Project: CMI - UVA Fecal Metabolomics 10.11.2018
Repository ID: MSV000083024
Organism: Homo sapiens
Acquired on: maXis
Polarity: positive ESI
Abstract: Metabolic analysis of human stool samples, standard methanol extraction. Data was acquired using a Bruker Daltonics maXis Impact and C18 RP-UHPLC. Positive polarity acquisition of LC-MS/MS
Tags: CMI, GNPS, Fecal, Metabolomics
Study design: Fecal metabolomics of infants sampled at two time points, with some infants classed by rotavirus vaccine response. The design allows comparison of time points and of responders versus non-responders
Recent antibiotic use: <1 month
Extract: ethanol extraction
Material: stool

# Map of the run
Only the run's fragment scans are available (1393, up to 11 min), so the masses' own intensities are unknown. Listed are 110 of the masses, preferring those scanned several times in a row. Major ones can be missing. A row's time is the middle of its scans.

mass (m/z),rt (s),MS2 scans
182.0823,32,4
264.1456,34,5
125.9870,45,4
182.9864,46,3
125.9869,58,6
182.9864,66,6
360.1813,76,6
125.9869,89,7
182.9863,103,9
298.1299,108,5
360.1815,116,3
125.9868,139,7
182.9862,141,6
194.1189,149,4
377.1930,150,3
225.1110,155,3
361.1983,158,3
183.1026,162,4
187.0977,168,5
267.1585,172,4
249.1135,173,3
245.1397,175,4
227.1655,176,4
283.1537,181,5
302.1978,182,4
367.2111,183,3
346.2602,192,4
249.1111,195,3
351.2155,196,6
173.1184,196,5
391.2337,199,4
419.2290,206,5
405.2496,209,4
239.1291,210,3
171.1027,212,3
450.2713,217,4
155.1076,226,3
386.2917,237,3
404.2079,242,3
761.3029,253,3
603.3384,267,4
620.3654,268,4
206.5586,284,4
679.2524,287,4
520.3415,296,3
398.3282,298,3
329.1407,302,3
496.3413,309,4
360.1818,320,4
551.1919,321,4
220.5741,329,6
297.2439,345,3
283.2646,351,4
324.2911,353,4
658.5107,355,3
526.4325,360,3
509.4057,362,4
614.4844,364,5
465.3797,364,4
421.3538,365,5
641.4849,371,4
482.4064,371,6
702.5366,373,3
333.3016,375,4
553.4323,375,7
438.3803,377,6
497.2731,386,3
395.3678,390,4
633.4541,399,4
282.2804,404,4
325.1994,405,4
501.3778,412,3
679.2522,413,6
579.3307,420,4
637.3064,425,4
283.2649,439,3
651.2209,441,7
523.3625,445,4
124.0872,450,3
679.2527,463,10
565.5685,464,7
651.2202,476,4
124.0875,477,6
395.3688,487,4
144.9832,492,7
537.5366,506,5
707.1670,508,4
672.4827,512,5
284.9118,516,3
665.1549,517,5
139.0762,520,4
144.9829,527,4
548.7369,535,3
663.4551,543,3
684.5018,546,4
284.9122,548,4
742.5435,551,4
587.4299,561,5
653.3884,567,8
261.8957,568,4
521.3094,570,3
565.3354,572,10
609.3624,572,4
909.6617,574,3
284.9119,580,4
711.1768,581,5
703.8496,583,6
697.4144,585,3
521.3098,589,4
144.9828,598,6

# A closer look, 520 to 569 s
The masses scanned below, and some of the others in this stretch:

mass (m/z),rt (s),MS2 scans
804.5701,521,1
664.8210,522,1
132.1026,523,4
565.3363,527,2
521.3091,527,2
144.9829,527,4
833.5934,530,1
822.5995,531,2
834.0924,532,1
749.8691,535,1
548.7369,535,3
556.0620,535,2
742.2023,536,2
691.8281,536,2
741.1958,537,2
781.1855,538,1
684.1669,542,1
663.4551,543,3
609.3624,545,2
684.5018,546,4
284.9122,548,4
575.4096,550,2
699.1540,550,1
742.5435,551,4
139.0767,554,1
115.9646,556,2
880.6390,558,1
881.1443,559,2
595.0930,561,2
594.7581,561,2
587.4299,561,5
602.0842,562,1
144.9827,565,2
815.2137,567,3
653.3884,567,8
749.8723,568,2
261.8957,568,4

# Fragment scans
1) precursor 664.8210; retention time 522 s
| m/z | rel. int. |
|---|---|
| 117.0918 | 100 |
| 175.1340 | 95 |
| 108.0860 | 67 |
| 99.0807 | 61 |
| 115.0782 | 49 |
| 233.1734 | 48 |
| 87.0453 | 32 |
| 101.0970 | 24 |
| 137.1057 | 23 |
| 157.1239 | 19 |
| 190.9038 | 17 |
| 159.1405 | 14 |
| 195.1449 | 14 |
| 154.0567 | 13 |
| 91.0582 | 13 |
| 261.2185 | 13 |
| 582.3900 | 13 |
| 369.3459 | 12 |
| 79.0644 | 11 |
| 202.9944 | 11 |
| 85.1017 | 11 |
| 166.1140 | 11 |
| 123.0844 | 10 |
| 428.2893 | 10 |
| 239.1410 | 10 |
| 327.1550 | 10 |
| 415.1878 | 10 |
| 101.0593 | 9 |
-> Small ions: 157.1239 C9H17O2+, 117.0918 C6H13O2+, 101.0970 C6H13O+, 87.0453 C4H7O2+, 85.1017 C6H13+.

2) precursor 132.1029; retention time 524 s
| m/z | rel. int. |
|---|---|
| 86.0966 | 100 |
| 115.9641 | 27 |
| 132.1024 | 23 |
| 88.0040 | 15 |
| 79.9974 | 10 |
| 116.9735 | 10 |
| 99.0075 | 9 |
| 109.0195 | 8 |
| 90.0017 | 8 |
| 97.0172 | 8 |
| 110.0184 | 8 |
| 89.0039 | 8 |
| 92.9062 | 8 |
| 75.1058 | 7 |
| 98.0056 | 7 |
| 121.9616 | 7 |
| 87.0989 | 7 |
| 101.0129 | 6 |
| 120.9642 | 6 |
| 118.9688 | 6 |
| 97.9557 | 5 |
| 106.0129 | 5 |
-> Likely formula C6H13NO2 ([M+H]+, ion C6H14NO2+). (p = 0.84). Likely class: Carboxylic acids and derivatives. A better scan would help confirm this.
Peak assignments: 132.1024 precursor; 86.0966 C5H12N+
Candidates for C6H13NO2 [M+H]+, with the chance of each: Leucine, CC(C)CC(N)C(=O)O: 8%; Isoleucine, CCC(C)C(N)C(=O)O: 6%; butylaminomethyl formate, CCCCNCOC=O: 3%; something else: 83%

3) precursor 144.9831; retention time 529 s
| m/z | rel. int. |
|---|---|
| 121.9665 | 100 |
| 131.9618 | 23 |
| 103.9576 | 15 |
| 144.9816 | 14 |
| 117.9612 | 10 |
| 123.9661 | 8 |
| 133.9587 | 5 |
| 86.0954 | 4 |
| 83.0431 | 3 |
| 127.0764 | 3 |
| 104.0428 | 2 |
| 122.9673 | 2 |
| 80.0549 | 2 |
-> Likely inorganic or metal-containing ion. (p = 0.80)

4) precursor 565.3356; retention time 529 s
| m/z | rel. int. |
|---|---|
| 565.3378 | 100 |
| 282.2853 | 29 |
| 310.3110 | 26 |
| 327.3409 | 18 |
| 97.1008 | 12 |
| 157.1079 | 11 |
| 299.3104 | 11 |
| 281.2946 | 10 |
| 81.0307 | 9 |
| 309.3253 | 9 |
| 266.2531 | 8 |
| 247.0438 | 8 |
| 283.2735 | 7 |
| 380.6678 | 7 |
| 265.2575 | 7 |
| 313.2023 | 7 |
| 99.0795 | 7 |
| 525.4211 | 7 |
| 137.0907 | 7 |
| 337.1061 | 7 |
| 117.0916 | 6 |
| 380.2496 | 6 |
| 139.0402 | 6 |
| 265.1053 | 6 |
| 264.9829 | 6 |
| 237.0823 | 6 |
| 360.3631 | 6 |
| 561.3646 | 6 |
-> Small ions: 139.0402 C7H7O3+, 97.1008 C7H13+.

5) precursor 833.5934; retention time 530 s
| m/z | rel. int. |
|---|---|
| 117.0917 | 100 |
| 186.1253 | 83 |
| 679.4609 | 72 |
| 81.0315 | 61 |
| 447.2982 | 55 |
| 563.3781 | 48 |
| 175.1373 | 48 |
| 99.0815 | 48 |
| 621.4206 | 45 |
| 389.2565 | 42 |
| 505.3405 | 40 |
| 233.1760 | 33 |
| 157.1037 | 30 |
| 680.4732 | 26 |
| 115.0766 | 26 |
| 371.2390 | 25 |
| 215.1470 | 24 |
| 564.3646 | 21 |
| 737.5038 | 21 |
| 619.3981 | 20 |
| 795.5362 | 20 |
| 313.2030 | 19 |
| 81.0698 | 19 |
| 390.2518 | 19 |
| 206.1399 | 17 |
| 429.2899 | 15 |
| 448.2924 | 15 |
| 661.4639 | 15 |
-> Small ions: 117.0917 C6H13O2+, 115.0766 C6H11O2+, 99.0815 C6H11O+, 81.0698 C6H9+.

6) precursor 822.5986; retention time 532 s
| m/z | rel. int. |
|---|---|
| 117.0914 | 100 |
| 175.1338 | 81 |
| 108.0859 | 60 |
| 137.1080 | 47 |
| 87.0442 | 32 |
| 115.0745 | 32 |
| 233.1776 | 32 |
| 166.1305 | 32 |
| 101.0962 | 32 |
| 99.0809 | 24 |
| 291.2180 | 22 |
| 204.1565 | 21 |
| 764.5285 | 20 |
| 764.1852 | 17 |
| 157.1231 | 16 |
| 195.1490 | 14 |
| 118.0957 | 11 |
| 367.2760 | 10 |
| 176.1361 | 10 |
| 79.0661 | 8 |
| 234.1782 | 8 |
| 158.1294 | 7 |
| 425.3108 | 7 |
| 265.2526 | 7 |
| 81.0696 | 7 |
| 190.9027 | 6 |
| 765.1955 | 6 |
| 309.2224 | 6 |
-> Small ions: 137.1080 C8H13N2+, 87.0442 C4H7O2+, 81.0696 C6H9+.

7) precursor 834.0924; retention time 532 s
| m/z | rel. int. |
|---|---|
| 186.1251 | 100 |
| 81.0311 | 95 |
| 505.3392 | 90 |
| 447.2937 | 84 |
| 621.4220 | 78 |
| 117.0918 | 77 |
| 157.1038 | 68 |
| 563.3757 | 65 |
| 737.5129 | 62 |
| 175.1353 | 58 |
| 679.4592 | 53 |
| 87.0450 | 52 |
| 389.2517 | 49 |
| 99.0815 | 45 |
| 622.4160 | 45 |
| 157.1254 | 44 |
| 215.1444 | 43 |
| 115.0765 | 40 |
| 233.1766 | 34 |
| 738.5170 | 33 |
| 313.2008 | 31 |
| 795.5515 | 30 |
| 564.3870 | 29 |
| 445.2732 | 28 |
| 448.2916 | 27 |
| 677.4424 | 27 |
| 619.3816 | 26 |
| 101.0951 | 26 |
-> Small ions: 117.0918 C6H13O2+, 115.0765 C6H11O2+, 99.0815 C6H11O+, 87.0450 C4H7O2+.

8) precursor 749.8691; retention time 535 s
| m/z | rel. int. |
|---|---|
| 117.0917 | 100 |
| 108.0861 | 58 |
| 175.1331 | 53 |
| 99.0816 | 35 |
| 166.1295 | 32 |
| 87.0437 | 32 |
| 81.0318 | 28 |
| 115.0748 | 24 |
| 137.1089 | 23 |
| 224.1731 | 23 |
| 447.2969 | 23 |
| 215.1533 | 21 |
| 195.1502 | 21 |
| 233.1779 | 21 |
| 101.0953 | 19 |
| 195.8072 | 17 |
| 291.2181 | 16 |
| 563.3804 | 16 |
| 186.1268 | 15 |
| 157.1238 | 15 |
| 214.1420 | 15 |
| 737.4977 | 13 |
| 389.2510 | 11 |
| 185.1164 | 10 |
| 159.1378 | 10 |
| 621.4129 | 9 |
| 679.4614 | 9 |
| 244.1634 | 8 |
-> Small ions: 157.1238 C9H17O2+, 137.1089 C8H13N2+, 117.0917 C6H13O2+, 99.0816 C6H11O+, 87.0437 C4H7O2+.

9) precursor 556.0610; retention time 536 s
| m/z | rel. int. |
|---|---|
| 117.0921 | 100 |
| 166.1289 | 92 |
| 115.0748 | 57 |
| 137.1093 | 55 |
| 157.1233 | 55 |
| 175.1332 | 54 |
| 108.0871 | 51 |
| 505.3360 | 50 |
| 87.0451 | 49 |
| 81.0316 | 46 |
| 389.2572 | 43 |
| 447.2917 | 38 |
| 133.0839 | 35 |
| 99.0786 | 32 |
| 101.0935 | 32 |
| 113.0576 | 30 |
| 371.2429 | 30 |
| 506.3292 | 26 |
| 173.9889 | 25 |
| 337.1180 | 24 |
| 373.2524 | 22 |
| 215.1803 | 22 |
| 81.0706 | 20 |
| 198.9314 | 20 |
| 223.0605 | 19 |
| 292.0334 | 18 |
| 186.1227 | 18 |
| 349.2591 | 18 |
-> Small ions: 157.1233 C9H17O2+, 117.0921 C6H13O2+, 87.0451 C4H7O2+, 81.0706 C6H9+.

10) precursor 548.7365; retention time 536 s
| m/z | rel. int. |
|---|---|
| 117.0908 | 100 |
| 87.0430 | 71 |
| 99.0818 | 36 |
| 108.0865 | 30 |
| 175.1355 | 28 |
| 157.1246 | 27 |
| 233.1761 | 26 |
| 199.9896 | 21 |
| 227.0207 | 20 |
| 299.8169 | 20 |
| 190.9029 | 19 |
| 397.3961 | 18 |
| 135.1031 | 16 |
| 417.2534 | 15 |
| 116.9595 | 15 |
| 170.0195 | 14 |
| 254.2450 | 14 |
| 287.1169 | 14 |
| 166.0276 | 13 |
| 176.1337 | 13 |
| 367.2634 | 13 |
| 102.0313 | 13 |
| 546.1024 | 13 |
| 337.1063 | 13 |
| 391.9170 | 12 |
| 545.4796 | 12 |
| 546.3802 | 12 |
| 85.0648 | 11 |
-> Small ions: 135.1031 C6H15O3+, 99.0818 C6H11O+.

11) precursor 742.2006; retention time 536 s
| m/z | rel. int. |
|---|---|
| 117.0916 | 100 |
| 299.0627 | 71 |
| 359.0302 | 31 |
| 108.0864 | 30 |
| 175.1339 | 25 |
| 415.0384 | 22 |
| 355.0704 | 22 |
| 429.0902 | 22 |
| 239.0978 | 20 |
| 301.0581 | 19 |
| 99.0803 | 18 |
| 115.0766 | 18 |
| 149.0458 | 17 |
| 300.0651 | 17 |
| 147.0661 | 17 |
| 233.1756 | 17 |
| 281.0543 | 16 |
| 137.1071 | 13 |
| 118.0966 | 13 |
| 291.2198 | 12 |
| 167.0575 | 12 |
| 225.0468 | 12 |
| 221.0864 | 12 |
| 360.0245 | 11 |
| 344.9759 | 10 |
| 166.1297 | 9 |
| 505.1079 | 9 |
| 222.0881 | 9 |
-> Small ions: 137.1071 C8H13N2+, 115.0766 C6H11O2+.

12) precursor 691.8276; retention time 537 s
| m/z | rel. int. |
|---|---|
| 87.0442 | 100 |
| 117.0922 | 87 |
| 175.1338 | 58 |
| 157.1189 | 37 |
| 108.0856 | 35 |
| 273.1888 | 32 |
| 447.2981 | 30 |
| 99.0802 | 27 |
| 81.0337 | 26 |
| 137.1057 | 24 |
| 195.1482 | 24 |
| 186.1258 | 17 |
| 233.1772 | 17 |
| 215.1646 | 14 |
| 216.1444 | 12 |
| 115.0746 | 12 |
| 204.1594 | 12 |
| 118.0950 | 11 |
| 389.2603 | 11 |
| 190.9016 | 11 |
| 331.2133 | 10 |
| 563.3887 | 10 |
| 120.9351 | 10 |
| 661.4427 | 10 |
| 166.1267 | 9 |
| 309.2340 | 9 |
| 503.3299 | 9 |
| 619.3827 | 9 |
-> Small ions: 117.0922 C6H13O2+, 87.0442 C4H7O2+.

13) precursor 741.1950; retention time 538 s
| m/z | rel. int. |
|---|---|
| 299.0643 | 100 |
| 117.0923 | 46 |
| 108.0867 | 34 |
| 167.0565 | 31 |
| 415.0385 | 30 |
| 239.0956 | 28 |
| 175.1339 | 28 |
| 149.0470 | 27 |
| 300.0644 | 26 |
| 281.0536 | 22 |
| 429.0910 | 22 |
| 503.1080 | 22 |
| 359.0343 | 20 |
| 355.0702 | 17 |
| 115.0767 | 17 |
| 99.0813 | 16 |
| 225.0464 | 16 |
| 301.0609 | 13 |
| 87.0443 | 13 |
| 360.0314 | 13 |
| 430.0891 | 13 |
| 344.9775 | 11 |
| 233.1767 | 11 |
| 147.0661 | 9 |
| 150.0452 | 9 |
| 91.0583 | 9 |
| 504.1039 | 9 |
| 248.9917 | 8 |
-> Small ions: 117.0923 C6H13O2+, 115.0767 C6H11O2+, 99.0813 C6H11O+, 87.0443 C4H7O2+.

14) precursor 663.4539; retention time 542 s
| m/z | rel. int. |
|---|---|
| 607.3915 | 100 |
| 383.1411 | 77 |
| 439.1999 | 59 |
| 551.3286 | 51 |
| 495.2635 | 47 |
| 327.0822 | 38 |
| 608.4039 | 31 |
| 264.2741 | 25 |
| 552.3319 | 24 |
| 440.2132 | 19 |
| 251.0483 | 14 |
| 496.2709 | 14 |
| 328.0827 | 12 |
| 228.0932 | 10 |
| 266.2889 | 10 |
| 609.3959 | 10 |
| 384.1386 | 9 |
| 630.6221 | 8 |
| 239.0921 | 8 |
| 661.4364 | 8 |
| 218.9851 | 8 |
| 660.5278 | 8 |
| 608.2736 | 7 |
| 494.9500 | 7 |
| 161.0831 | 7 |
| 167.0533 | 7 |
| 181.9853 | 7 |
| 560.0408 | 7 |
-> Likely formula C42H63O4P ([M+H]+, ion C42H64O4P+). A better scan would help confirm this. (p = 0.73).
Peak assignments: 608.4039 C38H57O4P+•; 607.3915 C38H56O4P+; 551.3286 C34H48O4P+; 440.2132 C26H33O4P+•; 383.1411 C22H24O4P+; 251.0483 C12H12O4P+; 228.0932 C11H17O3P+•
Candidates for C42H63O4P [M+H]+, with the chance of each: Tris(2,4-di-tert-butylphenyl)phosphate, CC(C)(C)c1ccc(OP(=O)(Oc2ccc(C(C)(C)C)cc2C(C)(C)C)Oc2ccc(C(C)(C)C)cc2C(C)(C)C)c(C(C)(C)C)c1: 17%; CC(C)(C)c1cc(OP(=O)(Oc2ccc(C(C)(C)C)cc2C(C)(C)C)Oc2ccc(C(C)(C)C)cc2C(C)(C)C)cc(C(C)(C)C)c1: 3%; tris(2,6-ditert-butylphenyl) phosphate, CC(C)(C)c1cccc(C(C)(C)C)c1OP(=O)(Oc1c(C(C)(C)C)cccc1C(C)(C)C)Oc1c(C(C)(C)C)cccc1C(C)(C)C: 3%; something else: 77%

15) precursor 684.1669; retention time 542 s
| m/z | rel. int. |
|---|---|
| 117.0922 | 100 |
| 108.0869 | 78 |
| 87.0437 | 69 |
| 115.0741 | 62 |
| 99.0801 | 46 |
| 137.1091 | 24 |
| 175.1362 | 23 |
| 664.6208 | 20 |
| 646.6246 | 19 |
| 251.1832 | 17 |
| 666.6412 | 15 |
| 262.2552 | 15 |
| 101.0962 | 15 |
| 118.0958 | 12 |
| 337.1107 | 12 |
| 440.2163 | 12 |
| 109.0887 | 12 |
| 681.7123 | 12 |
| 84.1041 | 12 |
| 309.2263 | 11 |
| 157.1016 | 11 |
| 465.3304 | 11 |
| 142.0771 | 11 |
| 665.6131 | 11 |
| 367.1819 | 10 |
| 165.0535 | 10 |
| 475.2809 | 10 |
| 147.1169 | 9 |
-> Small ions: 157.1016 C12H13+, 147.1169 C11H15+, 117.0922 C6H13O2+, 87.0437 C4H7O2+.

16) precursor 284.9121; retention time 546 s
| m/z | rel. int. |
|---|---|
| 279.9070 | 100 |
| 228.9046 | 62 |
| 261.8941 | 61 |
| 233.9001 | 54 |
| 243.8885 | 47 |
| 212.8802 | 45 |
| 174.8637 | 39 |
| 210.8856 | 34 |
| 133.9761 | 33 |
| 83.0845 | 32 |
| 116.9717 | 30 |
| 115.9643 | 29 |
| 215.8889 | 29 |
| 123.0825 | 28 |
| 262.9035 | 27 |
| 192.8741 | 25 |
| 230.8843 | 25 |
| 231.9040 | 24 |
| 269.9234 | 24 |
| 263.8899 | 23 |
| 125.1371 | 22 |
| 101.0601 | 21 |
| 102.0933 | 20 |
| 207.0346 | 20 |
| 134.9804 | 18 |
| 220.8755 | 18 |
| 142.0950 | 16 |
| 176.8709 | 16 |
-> Likely inorganic or metal-containing ion. (p = 0.65)

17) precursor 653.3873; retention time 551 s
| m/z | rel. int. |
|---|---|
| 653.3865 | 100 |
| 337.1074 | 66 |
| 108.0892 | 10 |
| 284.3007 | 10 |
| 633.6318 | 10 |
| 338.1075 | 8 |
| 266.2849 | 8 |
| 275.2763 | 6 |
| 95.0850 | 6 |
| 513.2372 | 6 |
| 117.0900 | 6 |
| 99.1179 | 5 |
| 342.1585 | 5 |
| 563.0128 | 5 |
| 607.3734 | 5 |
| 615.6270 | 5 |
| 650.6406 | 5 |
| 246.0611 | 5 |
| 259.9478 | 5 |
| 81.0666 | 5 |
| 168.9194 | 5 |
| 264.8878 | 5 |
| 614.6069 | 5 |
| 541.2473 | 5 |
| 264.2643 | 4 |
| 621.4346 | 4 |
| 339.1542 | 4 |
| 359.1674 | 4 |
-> Small ions: 99.1179 C7H15+.

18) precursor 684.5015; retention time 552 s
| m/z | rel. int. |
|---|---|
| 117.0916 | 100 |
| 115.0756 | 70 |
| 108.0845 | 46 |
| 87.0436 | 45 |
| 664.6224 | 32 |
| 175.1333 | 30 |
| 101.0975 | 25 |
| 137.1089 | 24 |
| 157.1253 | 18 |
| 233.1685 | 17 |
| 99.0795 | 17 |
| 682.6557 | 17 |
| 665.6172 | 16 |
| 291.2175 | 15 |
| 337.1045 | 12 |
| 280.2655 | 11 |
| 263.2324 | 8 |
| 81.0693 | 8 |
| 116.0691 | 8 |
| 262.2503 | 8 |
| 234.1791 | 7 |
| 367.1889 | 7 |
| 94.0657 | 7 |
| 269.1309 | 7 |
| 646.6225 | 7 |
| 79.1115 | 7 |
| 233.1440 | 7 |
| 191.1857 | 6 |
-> Small ions: 137.1089 C8H13N2+, 101.0975 C6H13O+, 94.0657 C6H8N+, 87.0436 C4H7O2+.

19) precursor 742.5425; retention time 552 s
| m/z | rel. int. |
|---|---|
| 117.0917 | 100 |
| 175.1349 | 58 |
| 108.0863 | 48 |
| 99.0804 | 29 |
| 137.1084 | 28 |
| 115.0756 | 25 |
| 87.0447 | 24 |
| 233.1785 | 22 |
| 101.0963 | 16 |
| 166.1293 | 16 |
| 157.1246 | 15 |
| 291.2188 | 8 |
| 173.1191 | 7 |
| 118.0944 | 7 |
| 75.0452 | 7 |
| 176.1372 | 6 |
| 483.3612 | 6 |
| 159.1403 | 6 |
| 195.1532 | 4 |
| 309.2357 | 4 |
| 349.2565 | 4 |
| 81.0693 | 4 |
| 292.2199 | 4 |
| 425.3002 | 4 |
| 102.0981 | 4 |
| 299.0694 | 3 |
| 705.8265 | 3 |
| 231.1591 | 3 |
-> Small ions: 137.1084 C8H13N2+, 117.0917 C6H13O2+, 87.0447 C4H7O2+, 75.0452 C3H7O2+.

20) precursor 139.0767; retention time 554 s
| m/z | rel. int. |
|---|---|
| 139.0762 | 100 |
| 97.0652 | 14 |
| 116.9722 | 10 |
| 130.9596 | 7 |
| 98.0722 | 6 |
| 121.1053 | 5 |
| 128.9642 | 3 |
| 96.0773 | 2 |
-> Ion formula C8H11O2+; adduct and structure open. A better scan would help confirm this.

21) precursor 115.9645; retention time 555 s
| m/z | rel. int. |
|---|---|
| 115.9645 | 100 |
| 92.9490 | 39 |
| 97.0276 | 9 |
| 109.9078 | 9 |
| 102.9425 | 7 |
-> Likely inorganic or metal-containing ion. (p = 0.65)

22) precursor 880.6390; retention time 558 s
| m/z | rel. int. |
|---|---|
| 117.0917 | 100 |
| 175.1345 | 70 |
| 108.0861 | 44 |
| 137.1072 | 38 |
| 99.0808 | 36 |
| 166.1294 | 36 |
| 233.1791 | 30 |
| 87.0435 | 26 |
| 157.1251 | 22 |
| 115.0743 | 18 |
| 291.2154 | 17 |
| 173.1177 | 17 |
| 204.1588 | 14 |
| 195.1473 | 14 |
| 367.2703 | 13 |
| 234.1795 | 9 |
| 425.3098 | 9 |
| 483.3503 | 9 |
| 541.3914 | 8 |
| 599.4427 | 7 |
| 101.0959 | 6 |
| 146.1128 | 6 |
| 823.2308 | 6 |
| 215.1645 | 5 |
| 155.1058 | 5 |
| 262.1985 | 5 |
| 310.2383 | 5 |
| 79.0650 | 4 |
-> Small ions: 137.1072 C8H13N2+, 117.0917 C6H13O2+.

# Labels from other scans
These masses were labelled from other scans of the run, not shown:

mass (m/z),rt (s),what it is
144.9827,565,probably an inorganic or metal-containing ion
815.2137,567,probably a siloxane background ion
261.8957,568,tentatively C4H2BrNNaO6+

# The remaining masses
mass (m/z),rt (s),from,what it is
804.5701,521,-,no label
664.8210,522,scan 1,no label
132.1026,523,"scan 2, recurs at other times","probably C6H13NO2 [M+H]+ (perhaps background, or a peak's tail)"
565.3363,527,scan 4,no label
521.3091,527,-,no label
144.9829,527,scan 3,probably an inorganic or metal-containing ion
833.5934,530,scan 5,no label
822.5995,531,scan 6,no label
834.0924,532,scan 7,no label
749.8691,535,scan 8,no label
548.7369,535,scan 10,no label
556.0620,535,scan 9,no label
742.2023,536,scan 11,no label
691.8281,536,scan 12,no label
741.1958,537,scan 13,no label
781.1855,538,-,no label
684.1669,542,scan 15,no label
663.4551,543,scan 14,probably C42H63O4P [M+H]+
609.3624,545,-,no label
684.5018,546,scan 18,no label
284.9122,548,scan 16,probably an inorganic or metal-containing ion
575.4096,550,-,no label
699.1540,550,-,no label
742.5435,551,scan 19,no label
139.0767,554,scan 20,probably C8H11O2+
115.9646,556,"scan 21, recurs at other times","probably an inorganic or metal-containing ion (perhaps background, or a peak's tail)"
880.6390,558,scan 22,no label
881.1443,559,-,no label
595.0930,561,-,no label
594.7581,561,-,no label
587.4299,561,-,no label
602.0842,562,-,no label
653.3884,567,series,"probably an ethoxylated polymer, in a series with steps of C2H4O"
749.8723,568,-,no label